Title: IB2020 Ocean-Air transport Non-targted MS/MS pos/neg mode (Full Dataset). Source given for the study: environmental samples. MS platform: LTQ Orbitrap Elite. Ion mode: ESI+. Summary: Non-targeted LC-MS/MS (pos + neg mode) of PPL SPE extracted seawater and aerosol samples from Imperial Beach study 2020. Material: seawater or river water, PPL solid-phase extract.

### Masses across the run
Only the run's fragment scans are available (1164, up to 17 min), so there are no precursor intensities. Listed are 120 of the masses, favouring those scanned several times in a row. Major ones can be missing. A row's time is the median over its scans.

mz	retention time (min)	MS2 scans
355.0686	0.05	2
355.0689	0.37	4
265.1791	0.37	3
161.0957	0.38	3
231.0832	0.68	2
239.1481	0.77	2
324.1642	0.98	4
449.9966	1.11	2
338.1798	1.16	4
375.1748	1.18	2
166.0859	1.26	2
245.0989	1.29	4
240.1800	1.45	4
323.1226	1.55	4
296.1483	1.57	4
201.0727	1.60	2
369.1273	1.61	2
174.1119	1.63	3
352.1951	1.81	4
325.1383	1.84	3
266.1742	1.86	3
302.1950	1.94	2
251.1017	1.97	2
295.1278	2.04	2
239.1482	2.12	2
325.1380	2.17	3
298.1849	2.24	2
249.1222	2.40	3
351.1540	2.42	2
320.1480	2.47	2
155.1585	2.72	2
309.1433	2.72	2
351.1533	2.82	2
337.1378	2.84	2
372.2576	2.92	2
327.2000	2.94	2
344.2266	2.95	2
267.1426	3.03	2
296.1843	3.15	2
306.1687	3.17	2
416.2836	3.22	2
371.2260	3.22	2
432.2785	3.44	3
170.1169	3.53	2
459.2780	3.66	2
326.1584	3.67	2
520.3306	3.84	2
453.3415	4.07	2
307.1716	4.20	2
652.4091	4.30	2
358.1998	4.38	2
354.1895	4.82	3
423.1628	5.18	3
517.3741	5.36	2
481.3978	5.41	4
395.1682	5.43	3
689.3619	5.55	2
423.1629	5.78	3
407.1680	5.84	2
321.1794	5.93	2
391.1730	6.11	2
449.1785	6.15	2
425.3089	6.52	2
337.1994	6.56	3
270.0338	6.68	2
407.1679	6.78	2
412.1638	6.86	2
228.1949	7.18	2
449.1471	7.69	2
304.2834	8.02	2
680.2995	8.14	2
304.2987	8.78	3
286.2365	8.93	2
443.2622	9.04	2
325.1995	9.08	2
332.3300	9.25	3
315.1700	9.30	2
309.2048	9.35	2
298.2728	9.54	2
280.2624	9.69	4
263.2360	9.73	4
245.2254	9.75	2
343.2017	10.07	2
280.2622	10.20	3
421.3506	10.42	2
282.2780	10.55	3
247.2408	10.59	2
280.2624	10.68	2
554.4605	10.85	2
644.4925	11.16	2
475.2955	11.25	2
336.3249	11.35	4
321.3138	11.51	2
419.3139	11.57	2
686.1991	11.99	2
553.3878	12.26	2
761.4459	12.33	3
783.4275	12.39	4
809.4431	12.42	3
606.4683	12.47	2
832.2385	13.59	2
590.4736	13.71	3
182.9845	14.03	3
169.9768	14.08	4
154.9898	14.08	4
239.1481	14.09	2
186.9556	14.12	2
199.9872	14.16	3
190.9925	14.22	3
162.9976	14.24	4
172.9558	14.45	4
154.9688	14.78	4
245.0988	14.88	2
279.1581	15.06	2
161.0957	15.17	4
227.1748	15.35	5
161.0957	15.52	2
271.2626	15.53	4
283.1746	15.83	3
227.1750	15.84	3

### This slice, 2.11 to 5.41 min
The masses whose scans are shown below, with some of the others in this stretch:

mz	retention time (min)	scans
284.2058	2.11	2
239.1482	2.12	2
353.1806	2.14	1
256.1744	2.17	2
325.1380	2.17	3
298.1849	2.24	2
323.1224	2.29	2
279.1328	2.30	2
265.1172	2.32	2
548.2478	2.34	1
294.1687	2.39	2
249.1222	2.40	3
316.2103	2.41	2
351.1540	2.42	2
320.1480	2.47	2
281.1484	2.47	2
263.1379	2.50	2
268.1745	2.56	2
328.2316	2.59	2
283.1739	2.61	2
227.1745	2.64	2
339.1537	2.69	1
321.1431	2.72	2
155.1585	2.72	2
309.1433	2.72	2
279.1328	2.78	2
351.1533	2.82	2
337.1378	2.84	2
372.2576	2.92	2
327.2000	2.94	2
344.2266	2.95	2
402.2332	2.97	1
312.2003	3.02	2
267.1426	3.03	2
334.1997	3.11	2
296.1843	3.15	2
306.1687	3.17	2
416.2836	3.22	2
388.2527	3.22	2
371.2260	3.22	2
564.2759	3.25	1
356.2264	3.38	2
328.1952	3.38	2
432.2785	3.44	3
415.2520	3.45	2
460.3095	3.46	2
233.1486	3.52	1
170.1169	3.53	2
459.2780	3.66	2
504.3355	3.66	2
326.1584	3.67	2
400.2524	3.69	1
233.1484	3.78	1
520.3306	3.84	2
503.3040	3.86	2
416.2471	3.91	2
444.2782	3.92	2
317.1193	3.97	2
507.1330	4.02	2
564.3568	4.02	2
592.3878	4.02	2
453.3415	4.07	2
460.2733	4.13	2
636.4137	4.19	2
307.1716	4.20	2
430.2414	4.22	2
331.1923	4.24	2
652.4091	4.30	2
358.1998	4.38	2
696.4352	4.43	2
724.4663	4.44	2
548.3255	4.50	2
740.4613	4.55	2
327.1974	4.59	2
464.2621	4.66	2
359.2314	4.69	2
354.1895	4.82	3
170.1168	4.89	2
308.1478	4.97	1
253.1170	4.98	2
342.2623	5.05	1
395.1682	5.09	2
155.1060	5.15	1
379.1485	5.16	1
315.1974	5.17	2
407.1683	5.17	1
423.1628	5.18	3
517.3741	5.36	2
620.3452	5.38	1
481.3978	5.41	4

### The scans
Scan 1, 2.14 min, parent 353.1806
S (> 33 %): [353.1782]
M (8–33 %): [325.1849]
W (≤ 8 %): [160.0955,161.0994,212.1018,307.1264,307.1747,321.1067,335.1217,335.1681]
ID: Ion formula C16H25N4O5+; adduct and structure open. Estimated probability 1.00.
Fragment ions: 160.0955 C7H14NO3+; 212.1018 C9H14N3O3+; 307.1264 C15H19N2O5+ (loss of CH6N2); 307.1747 C15H23N4O3+ (loss of CH2O2); 325.1849 C15H25N4O4+ (loss of CO); 335.1681 C16H23N4O4+ (loss of H2O); 353.1782 C16H25N4O5+ precursor

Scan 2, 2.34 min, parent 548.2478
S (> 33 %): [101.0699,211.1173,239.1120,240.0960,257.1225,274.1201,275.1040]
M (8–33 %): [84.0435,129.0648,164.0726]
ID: Ion C21H38N7O8S+, likely [M+H]+ of C21H37N7O8S; structure open. Estimated probability 0.96. Class: Polypeptides.
Chance of each structure for C21H37N7O8S [M+H]+: COC(=O)C(CCSC)NC(=O)C(CCC(N)=O)NC(=O)C(CCC(N)=O)NC(=O)C(N)CCC(N)=O (in silico): 0.21; none of these: 0.79
Fragment ions: 84.0435 C4H6NO+; 101.0699 C4H9N2O+; 129.0648 C5H9N2O2+; 164.0726 C6H14NO2S+; 211.1173 C9H15N4O2+; 239.1120 C10H15N4O3+; 240.0960 C10H14N3O4+; 257.1225 C10H17N4O4+

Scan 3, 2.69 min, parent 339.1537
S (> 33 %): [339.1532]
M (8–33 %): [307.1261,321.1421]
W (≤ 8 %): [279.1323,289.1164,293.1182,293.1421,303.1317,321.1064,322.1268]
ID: Ion formula C16H23N2O6+; adduct and structure open. This ion alone may not settle the call. Estimated probability 0.98.
Fragment ions: 279.1323 C14H19N2O4+ (loss of C2H4O2); 289.1164 C15H17N2O4+; 303.1317 C16H19N2O4+ (loss of 2 H2O); 307.1261 C15H19N2O5+ (loss of CH4O); 321.1421 C16H21N2O5+ (loss of H2O); 322.1268 C16H20NO6+ (loss of NH3); 339.1532 C16H23N2O6+ precursor

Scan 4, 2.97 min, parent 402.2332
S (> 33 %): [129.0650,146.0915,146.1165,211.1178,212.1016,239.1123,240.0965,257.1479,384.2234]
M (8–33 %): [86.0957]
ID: Ion C17H32N5O6+, likely [M+H]+ of C17H31N5O6; structure open. Estimated probability 1.00. Class: Polypeptides.
Chance of each structure for C17H31N5O6 [M+H]+: COC(=O)C(CC(C)C)NC(=O)C(CCC(N)=O)NC(=O)C(N)CCC(N)=O (in silico): 0.07; CCC(C)C(NC(=O)C(CCC(N)=O)NC(=O)C(N)CCC(N)=O)C(=O)OC (in silico): 0.05; none of these: 0.88
Fragment ions: 86.0957 C5H12N+; 129.0650 C5H9N2O2+; 146.0915 C5H12N3O2+; 146.1165 C7H16NO2+; 211.1178 C9H15N4O2+; 212.1016 C9H14N3O3+; 239.1123 C10H15N4O3+; 240.0965 C10H14N3O4+; 257.1479 C12H21N2O4+

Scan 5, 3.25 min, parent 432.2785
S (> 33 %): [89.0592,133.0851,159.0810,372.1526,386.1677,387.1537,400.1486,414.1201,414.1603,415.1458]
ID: Best ion formula, uncertain: C18H42NO10+. This scan alone may not settle the call.

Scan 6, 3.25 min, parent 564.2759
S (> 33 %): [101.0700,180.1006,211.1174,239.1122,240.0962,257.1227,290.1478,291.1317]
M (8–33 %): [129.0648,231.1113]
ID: Ion C25H38N7O8+, likely [M+H]+ of C25H37N7O8; structure open. Estimated probability 0.99. Class: Polypeptides.
Chance of each structure for C25H37N7O8 [M+H]+: COC(=O)C(Cc1ccccc1)NC(=O)C(CCC(N)=O)NC(=O)C(CCC(N)=O)NC(=O)C(N)CCC(N)=O (in silico): 0.21; none of these: 0.79
Fragment ions: 101.0700 C4H9N2O+; 129.0648 C5H9N2O2+; 180.1006 C10H14NO2+; 211.1174 C9H15N4O2+; 231.1113 C13H15N2O2+; 239.1122 C10H15N4O3+; 240.0962 C10H14N3O4+; 257.1227 C10H17N4O4+; 290.1478 C15H20N3O3+; 291.1317 C15H19N2O4+

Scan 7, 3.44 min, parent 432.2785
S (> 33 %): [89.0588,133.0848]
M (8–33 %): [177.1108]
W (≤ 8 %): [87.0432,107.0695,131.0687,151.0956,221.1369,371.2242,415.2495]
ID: [M+NH4]+ of C18H38O10, probably Nonaethylene glycol, OCCOCCOCCOCCOCCOCCOCCOCCOCCO. Estimated probability 0.88. Class: Organooxygen compounds.
Chance of each structure for C18H38O10 [M+NH4]+: Nonaethylene glycol, OCCOCCOCCOCCOCCOCCOCCOCCOCCO: 0.88; none of these: 0.12
Fragment ions: 89.0588 C4H9O2+; 107.0695 C4H11O3+; 133.0848 C6H13O3+; 177.1108 C8H17O4+

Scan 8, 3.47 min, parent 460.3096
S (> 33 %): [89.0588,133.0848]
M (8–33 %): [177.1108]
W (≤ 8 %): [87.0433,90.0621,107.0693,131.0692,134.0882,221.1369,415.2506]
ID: [M+NH4]+ of C20H42O10; best candidate, uncertain: PEG-10EO, CCOCCOCCOCCOCCOCCOCCOCCOCCOCCO. Estimated probability 0.55. Class: Organooxygen compounds.
Chance of each structure for C20H42O10 [M+NH4]+: PEG-10EO, CCOCCOCCOCCOCCOCCOCCOCCOCCOCCO: 0.55; none of these: 0.45
Fragment ions: 89.0588 C4H9O2+; 107.0693 C4H11O3+; 133.0848 C6H13O3+; 177.1108 C8H17O4+; 415.2506 C18H39O10+ (loss of C2H7N)

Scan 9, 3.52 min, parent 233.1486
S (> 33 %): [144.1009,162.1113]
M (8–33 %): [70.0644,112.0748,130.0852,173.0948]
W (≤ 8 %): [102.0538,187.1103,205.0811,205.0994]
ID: Ion C10H21N2O4+, likely [M+H]+ of C10H20N2O4; structure open. Estimated probability 0.80. Class: Carboxylic acids and derivatives.
Fragment ions: 70.0644 C4H8N+; 102.0538 C4H8NO2+; 112.0748 C6H10NO+; 130.0852 C6H12NO2+; 144.1009 C7H14NO2+ (loss of C3H7NO2); 162.1113 C7H16NO3+ (loss of C3H5NO)

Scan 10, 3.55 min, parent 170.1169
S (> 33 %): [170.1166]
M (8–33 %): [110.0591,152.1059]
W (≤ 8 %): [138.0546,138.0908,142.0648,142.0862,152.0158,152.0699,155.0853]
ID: Ion formula C9H16NO2+; adduct and structure open.

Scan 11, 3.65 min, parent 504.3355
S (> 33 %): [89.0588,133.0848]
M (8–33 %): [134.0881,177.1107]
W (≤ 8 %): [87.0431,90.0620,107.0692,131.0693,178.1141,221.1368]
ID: [M+NH4]+ of C22H46O11; best candidate, uncertain: CCOCCOCCOCCOCCOCCOCCOCCOCCOCCOCCO. Estimated probability 0.63. Class: Organooxygen compounds.
Chance of each structure for C22H46O11 [M+NH4]+: CCOCCOCCOCCOCCOCCOCCOCCOCCOCCOCCO: 0.63; OCCOCCOCCOCCOCCCCOCCOCCOCCOCCOCCO: 0.03; none of these: 0.34
Fragment ions: 87.0431 C4H7O2+; 89.0588 C4H9O2+; 107.0692 C4H11O3+; 133.0848 C6H13O3+; 177.1107 C8H17O4+

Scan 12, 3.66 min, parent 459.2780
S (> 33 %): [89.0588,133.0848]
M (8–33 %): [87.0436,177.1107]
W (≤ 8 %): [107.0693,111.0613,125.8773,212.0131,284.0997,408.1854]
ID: [M+H]+ of C20H42O11, probably decaethylene glycol, OCCOCCOCCOCCOCCOCCOCCOCCOCCOCCO. Estimated probability 0.71. Class: Organooxygen compounds.
Chance of each structure for C20H42O11 [M+H]+: decaethylene glycol, OCCOCCOCCOCCOCCOCCOCCOCCOCCOCCO: 0.71; none of these: 0.29
Fragment ions: 87.0436 C4H7O2+; 89.0588 C4H9O2+; 107.0693 C4H11O3+; 133.0848 C6H13O3+; 177.1107 C8H17O4+

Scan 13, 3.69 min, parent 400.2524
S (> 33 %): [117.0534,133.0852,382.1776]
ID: Ion C17H38NO9+, likely [M+NH4]+ of C17H34O9; structure open. Estimated probability 0.96.
Chance of each structure for C17H34O9 [M+NH4]+: CCOCCOCCOCCOCCOCCOCCOCC(=O)OC: 0.24; CCOC(=O)CCOCCOCCOCCOCCOCCOCCO: 0.15; none of these: 0.61
Fragment ions: 117.0534 C5H9O3+; 133.0852 C6H13O3+

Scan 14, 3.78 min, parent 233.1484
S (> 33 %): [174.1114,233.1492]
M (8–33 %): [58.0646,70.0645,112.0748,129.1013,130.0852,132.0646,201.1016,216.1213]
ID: Ion formula C10H21N2O4+; adduct and structure open. Estimated probability 1.00. Class: Carboxylic acids and derivatives.
Fragment ions: 58.0646 C3H8N+; 70.0645 C4H8N+; 112.0748 C6H10NO+; 129.1013 C6H13N2O+; 130.0852 C6H12NO2+; 132.0646 C5H10NO3+; 174.1114 C8H16NO3+ (loss of C2H5NO); 216.1213 C10H18NO4+ (loss of NH3); 233.1492 C10H21N2O4+ precursor

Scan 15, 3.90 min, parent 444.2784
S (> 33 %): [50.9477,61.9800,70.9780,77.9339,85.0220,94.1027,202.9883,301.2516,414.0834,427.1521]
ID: Ion formula C19H42NO10+; adduct and structure open. This scan alone may not settle the call.

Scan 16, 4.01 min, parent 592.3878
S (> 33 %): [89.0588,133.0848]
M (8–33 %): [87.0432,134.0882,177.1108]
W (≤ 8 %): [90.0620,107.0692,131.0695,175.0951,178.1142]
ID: Ion C26H58NO13+, likely [M+NH4]+ of C26H54O13; structure open. Estimated probability 0.77. Class: Organooxygen compounds.
Chance of each structure for C26H54O13 [M+NH4]+: CCOCCOCCOCCOCCOCCOCCOCCOCCOCCOCCOCCOCCO: 0.43; OCCOCCOCCOCCOCCOCCCCOCCOCCOCCOCCOCCOCCO: 0.05; none of these: 0.52
Fragment ions: 87.0432 C4H7O2+; 89.0588 C4H9O2+; 107.0692 C4H11O3+; 131.0695 C6H11O3+; 133.0848 C6H13O3+; 177.1108 C8H17O4+

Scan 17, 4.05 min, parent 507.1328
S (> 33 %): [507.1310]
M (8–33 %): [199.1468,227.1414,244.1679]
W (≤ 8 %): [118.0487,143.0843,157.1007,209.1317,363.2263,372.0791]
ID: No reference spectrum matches. No formula scored well. Small ions: 143.0843 C11H11+, 118.0487 C4H8NO3+.

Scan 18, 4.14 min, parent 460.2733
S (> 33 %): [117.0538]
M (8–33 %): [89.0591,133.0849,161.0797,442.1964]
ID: [M+NH4]+ of C19H38O11, probably COC(=O)COCCOCCOCCOCCOCCOCCOCCOCCO. Estimated probability 0.73. Class: Carboxylic acids and derivatives.
Chance of each structure for C19H38O11 [M+NH4]+: COC(=O)COCCOCCOCCOCCOCCOCCOCCOCCO: 0.73; O=C(O)CCOCCOCCOCCOCCOCCOCCOCCOCCO: 0.05; none of these: 0.22
Fragment ions: 89.0591 C4H9O2+; 117.0538 C5H9O3+; 133.0849 C6H13O3+; 161.0797 C7H13O4+

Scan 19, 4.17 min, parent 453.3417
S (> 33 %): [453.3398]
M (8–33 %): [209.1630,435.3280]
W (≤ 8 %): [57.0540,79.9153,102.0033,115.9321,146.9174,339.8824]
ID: Best ion formula, uncertain: C24H45N4O4+.

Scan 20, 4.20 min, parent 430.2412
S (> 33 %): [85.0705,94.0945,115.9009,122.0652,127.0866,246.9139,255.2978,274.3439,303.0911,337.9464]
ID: Ion formula C21H36NO8+; adduct and structure open. This scan alone may not settle the call.

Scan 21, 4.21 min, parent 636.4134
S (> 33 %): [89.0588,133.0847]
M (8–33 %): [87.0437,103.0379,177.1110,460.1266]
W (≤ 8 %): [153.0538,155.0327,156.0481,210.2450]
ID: Ion C28H62NO14+, likely [M+NH4]+ of C28H58O14; structure open. Estimated probability 0.89. Class: Organooxygen compounds.
Chance of each structure for C28H58O14 [M+NH4]+: CCOCCOCCOCCOCCOCCOCCOCCOCCOCCOCCOCCOCCOCCO: 0.19; OCCOCCOCCOCCOCCOCCOCCCCOCCOCCOCCOCCOCCOCCO (in silico): 0.13; none of these: 0.68
Fragment ions: 87.0437 C4H7O2+; 89.0588 C4H9O2+; 103.0379 C4H7O3+; 133.0847 C6H13O3+; 153.0538 C8H9O3+; 155.0327 C7H7O4+; 156.0481 C3H10NO6+; 177.1110 C8H17O4+

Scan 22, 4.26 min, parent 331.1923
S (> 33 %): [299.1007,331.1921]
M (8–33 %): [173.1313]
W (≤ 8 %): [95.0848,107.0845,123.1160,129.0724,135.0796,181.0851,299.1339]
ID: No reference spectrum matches. No formula scored well. Small ions: 173.1313 C13H17+, 123.1160 C9H15+, 107.0845 C8H11+, 95.0848 C7H11+.

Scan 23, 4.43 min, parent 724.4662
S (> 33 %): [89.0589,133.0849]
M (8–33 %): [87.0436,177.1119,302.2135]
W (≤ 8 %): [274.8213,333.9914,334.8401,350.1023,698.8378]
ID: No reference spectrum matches. No formula scored well. Small ions: 133.0849 C6H13O3+, 89.0589 C4H9O2+, 87.0436 C4H7O2+.

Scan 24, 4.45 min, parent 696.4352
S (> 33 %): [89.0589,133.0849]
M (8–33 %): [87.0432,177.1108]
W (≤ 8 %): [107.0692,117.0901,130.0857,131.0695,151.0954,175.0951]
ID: [M+NH4]+ of C30H62O16, probably HO-PEG15-OH, OCCOCCOCCOCCOCCOCCOCCOCCOCCOCCOCCOCCOCCOCCOCCO. Estimated probability 0.89. Class: Organooxygen compounds.
Chance of each structure for C30H62O16 [M+NH4]+: HO-PEG15-OH, OCCOCCOCCOCCOCCOCCOCCOCCOCCOCCOCCOCCOCCOCCOCCO: 0.89; none of these: 0.11
Fragment ions: 87.0432 C4H7O2+; 89.0589 C4H9O2+; 107.0692 C4H11O3+; 131.0695 C6H11O3+; 133.0849 C6H13O3+; 177.1108 C8H17O4+

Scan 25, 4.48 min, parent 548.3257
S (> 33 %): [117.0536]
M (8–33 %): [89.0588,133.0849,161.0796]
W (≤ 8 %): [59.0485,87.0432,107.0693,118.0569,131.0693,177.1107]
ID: [M+NH4]+ of C23H46O13, probably COC(=O)COCCOCCOCCOCCOCCOCCOCCOCCOCCOCCO. Estimated probability 0.73. Class: Carboxylic acids and derivatives.
Chance of each structure for C23H46O13 [M+NH4]+: COC(=O)COCCOCCOCCOCCOCCOCCOCCOCCOCCOCCO: 0.73; O=C(O)CCOCCOCCOCCOCCOCCOCCOCCOCCOCCOCCO: 0.04; none of these: 0.23
Fragment ions: 89.0588 C4H9O2+; 117.0536 C5H9O3+; 133.0849 C6H13O3+; 161.0796 C7H13O4+; 177.1107 C8H17O4+

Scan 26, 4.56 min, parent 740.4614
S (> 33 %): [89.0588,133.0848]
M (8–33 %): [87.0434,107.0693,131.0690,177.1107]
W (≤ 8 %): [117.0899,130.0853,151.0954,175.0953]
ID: [M+NH4]+ of C32H66O17, probably HO-PEG16-OH, OCCOCCOCCOCCOCCOCCOCCOCCOCCOCCOCCOCCOCCOCCOCCOCCO. Estimated probability 0.84. Class: Organooxygen compounds.
Chance of each structure for C32H66O17 [M+NH4]+: HO-PEG16-OH, OCCOCCOCCOCCOCCOCCOCCOCCOCCOCCOCCOCCOCCOCCOCCOCCO: 0.84; none of these: 0.16
Fragment ions: 87.0434 C4H7O2+; 89.0588 C4H9O2+; 107.0693 C4H11O3+; 131.0690 C6H11O3+; 133.0848 C6H13O3+; 177.1107 C8H17O4+

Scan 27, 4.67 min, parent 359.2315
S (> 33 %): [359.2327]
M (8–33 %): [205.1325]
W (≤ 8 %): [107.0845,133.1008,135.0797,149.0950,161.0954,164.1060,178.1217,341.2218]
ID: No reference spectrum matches. No formula scored well. Small ions: 164.1060 C10H14NO+, 149.0950 C10H13O+, 135.0797 C9H11O+, 107.0845 C8H11+.

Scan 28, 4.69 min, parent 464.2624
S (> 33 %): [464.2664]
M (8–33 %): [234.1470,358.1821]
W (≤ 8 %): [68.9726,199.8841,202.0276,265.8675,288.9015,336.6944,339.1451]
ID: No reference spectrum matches. Candidate ion formulas, none certain: C25H38NO7+, score 0.33.

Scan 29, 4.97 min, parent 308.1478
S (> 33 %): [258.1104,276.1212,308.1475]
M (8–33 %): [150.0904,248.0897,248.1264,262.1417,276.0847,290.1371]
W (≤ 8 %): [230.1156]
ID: Ion C16H22NO5+, likely [M+H]+ of C16H21NO5; structure open. Estimated probability 0.87.
Fragment ions: 150.0904 C9H12NO+; 230.1156 C14H16NO2+ (loss of C2H6O3); 248.0897 C13H14NO4+ (loss of C3H8O); 248.1264 C14H18NO3+ (loss of C2H4O2); 258.1104 C15H16NO3+; 262.1417 C15H20NO3+ (loss of CH2O2); 276.1212 C15H18NO4+ (loss of CH4O); 290.1371 C16H20NO4+ (loss of H2O); 308.1475 C16H22NO5+ precursor

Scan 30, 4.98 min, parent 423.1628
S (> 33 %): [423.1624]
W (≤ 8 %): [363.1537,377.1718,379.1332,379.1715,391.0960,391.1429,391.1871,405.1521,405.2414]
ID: Ion formula C21H27O9+; adduct and structure open. This scan alone may not settle the call.

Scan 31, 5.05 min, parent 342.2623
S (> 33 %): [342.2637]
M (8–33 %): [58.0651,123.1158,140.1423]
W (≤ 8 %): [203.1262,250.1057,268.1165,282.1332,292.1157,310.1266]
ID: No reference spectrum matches. Candidate ion formulas, none certain: C19H36NO4+, score 0.60. If C19H36NO4+: fragment formulas: 203.1262 C10H19O4+, 140.1423 C9H18N+, 123.1158 C9H15+, 58.0651 C3H8N+.

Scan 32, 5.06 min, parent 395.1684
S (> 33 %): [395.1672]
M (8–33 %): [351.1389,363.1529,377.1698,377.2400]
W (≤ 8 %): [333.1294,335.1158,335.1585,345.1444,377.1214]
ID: Ion formula C20H27O8+; adduct and structure open. This scan alone may not settle the call.

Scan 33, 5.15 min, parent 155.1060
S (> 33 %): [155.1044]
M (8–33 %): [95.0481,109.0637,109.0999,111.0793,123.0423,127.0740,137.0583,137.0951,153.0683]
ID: Ion formula C9H15O2+; adduct and structure open. Estimated probability 0.99.
Fragment ions: 95.0481 C6H7O+ (loss of C3H8O); 109.0637 C7H9O+ (loss of C2H6O); 109.0999 C8H13+ (loss of CH2O2); 111.0793 C7H11O+ (loss of C2H4O); 127.0740 C7H11O2+ (loss of C2H4); 137.0951 C9H13O+ (loss of H2O); 155.1044 C9H15O2+ precursor

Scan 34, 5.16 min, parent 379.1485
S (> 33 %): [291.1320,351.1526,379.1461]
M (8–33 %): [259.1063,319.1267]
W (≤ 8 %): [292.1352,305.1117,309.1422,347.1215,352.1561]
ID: Best ion formula, uncertain: C18H23N2O7+. Estimated probability 0.82.
Fragment ions: 259.1063 C14H15N2O3+; 291.1320 C15H19N2O4+ (loss of C3H4O3); 305.1117 C15H17N2O5+ (loss of C3H6O2); 309.1422 C15H21N2O5+ (loss of C3H2O2); 319.1267 C16H19N2O5+ (loss of C2H4O2); 347.1215 C17H19N2O6+ (loss of CH4O); 351.1526 C17H23N2O6+ (loss of CO); 379.1461 C18H23N2O7+ precursor

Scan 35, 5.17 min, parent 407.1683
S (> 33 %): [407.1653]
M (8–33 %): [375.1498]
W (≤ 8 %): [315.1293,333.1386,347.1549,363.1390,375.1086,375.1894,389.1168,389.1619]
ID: Best ion formula, uncertain: C21H27O8+. This scan alone may not settle the call.

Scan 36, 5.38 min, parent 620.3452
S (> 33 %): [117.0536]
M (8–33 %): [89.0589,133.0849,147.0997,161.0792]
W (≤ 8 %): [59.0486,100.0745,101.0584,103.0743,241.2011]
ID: Ion C26H54NO15+, likely [M+NH4]+ of C26H50O15; structure open. Estimated probability 0.95. Class: Carboxylic acids and derivatives.
Chance of each structure for C26H50O15 [M+NH4]+: COC(=O)COCCOCCOCCOCCOCCOCCOCCOCCOCCOCCOCC(=O)OC: 0.45; O=C(O)CCOCCOCCOCCOCCOCCOCCOCCOCCOCCOCCOCCC(=O)O: 0.24; none of these: 0.31
Fragment ions: 59.0486 C3H7O+; 89.0589 C4H9O2+; 101.0584 C5H9O2+; 103.0743 C5H11O2+; 117.0536 C5H9O3+; 133.0849 C6H13O3+; 147.0997 C7H15O3+; 161.0792 C7H13O4+

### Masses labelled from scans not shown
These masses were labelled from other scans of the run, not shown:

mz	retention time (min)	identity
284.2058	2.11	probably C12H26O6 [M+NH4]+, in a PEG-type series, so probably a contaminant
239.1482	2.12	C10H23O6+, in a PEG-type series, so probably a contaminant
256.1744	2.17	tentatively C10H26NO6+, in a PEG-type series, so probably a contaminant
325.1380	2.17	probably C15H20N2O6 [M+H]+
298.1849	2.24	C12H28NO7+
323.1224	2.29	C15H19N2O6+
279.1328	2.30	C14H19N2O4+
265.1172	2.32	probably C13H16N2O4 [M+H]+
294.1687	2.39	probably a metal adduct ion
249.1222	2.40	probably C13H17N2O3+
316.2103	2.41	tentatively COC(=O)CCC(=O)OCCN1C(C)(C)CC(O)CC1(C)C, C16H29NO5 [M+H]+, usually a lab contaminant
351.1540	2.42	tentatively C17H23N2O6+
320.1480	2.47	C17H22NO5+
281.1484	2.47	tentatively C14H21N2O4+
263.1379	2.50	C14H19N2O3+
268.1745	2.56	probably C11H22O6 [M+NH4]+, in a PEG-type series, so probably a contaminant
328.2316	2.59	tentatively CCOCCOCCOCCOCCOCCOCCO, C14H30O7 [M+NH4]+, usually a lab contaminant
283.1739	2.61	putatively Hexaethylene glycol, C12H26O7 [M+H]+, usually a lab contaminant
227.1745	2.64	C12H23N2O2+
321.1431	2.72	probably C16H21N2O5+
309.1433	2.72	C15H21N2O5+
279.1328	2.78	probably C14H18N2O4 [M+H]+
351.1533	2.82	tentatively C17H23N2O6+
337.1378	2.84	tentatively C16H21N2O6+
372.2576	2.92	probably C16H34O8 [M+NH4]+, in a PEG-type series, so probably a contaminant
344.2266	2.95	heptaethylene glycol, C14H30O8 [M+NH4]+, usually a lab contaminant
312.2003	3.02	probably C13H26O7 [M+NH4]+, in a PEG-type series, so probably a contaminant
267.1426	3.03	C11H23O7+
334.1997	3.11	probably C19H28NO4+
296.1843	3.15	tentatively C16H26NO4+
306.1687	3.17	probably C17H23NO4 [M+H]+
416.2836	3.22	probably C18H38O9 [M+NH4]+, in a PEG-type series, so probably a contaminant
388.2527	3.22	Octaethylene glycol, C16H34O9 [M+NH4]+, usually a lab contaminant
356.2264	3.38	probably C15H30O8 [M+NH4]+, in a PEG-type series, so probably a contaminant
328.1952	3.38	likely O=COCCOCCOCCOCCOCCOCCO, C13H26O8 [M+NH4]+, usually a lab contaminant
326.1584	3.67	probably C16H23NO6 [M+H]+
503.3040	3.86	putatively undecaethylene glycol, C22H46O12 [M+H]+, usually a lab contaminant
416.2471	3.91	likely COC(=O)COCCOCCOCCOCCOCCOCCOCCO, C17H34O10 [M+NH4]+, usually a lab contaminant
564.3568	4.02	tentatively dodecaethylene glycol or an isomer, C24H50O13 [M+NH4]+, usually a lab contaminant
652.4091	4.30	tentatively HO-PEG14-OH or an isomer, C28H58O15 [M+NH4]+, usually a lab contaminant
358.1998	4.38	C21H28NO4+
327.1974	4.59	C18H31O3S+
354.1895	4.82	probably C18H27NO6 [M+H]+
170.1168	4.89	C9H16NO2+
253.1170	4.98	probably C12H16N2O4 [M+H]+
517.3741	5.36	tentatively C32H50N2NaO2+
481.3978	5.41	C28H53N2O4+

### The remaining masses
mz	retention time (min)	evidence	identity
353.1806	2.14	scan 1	C16H25N4O5+
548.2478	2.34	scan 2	probably C21H37N7O8S [M+H]+
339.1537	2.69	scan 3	probably C16H23N2O6+
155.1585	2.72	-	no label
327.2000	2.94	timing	probably [M+H]+ of the molecule that gives 344.2266 (heptaethylene glycol), usually a lab contaminant
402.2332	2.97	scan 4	probably C17H31N5O6 [M+H]+
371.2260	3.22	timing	probably [M+H]+ of the molecule that gives 388.2527 (Octaethylene glycol), usually a lab contaminant
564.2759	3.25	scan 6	probably C25H37N7O8 [M+H]+
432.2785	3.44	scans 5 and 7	likely Nonaethylene glycol, C18H38O10 [M+NH4]+, usually a lab contaminant
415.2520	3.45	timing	probably [M+H]+ of the molecule that gives 432.2785 (likely Nonaethylene glycol), usually a lab contaminant
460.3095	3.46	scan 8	tentatively PEG-10EO, C20H42O10 [M+NH4]+, usually a lab contaminant
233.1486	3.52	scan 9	probably C10H20N2O4 [M+H]+
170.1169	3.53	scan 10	probably C9H16NO2+
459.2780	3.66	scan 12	likely decaethylene glycol, C20H42O11 [M+H]+, usually a lab contaminant
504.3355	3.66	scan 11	tentatively CCOCCOCCOCCOCCOCCOCCOCCOCCOCCOCCO, C22H46O11 [M+NH4]+, usually a lab contaminant
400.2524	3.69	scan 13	probably C17H34O9 [M+NH4]+, in a PEG-type series, so probably a contaminant
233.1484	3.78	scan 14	C10H21N2O4+
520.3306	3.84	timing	probably [M+NH4]+ of the molecule that gives 503.3040 (putatively undecaethylene glycol), usually a lab contaminant
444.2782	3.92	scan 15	probably C19H42NO10+, in a PEG-type series, so probably a contaminant
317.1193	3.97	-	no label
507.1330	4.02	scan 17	no label
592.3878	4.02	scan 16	probably C26H54O13 [M+NH4]+, in a PEG-type series, so probably a contaminant
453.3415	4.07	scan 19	tentatively C24H45N4O4+
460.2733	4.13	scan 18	likely COC(=O)COCCOCCOCCOCCOCCOCCOCCOCCO, C19H38O11 [M+NH4]+, usually a lab contaminant
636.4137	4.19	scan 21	probably C28H58O14 [M+NH4]+, in a PEG-type series, so probably a contaminant
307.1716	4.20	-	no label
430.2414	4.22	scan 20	probably C21H36NO8+
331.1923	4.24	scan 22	no label
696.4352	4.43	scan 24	likely HO-PEG15-OH, C30H62O16 [M+NH4]+, usually a lab contaminant
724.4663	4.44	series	likely a PEG-type polymer or detergent, in a series with steps of C2H4O
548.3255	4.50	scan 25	likely COC(=O)COCCOCCOCCOCCOCCOCCOCCOCCOCCOCCO, C23H46O13 [M+NH4]+, usually a lab contaminant
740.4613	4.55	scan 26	likely HO-PEG16-OH, C32H66O17 [M+NH4]+, usually a lab contaminant
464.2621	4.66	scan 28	no label
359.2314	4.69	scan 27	no label
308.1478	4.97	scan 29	probably C16H21NO5 [M+H]+
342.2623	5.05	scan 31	no label
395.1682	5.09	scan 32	probably C20H27O8+
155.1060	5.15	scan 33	C9H15O2+
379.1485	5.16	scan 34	tentatively C18H23N2O7+
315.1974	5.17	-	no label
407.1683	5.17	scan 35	tentatively C21H27O8+
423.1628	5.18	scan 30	probably C21H27O9+
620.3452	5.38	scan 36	probably C26H50O15 [M+NH4]+

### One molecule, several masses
- At 2.95 min, 2 masses probably come from one molecule, heptaethylene glycol (C14H30O8), usually a lab contaminant: 344.2266 [M+NH4]+ and 327.2000 [M+H]+.
- At 3.22 min, 2 masses probably come from one molecule, Octaethylene glycol (C16H34O9), usually a lab contaminant: 388.2527 [M+NH4]+ and 371.2260 [M+H]+.
- At 3.44 min, 2 masses probably come from one molecule, likely Nonaethylene glycol (C18H38O10), usually a lab contaminant: 432.2785 [M+NH4]+ and 415.2520 [M+H]+.
- At 3.86 min, 2 masses probably come from one molecule, putatively undecaethylene glycol (C22H46O12), usually a lab contaminant: 503.3040 [M+H]+ and 520.3306 [M+NH4]+.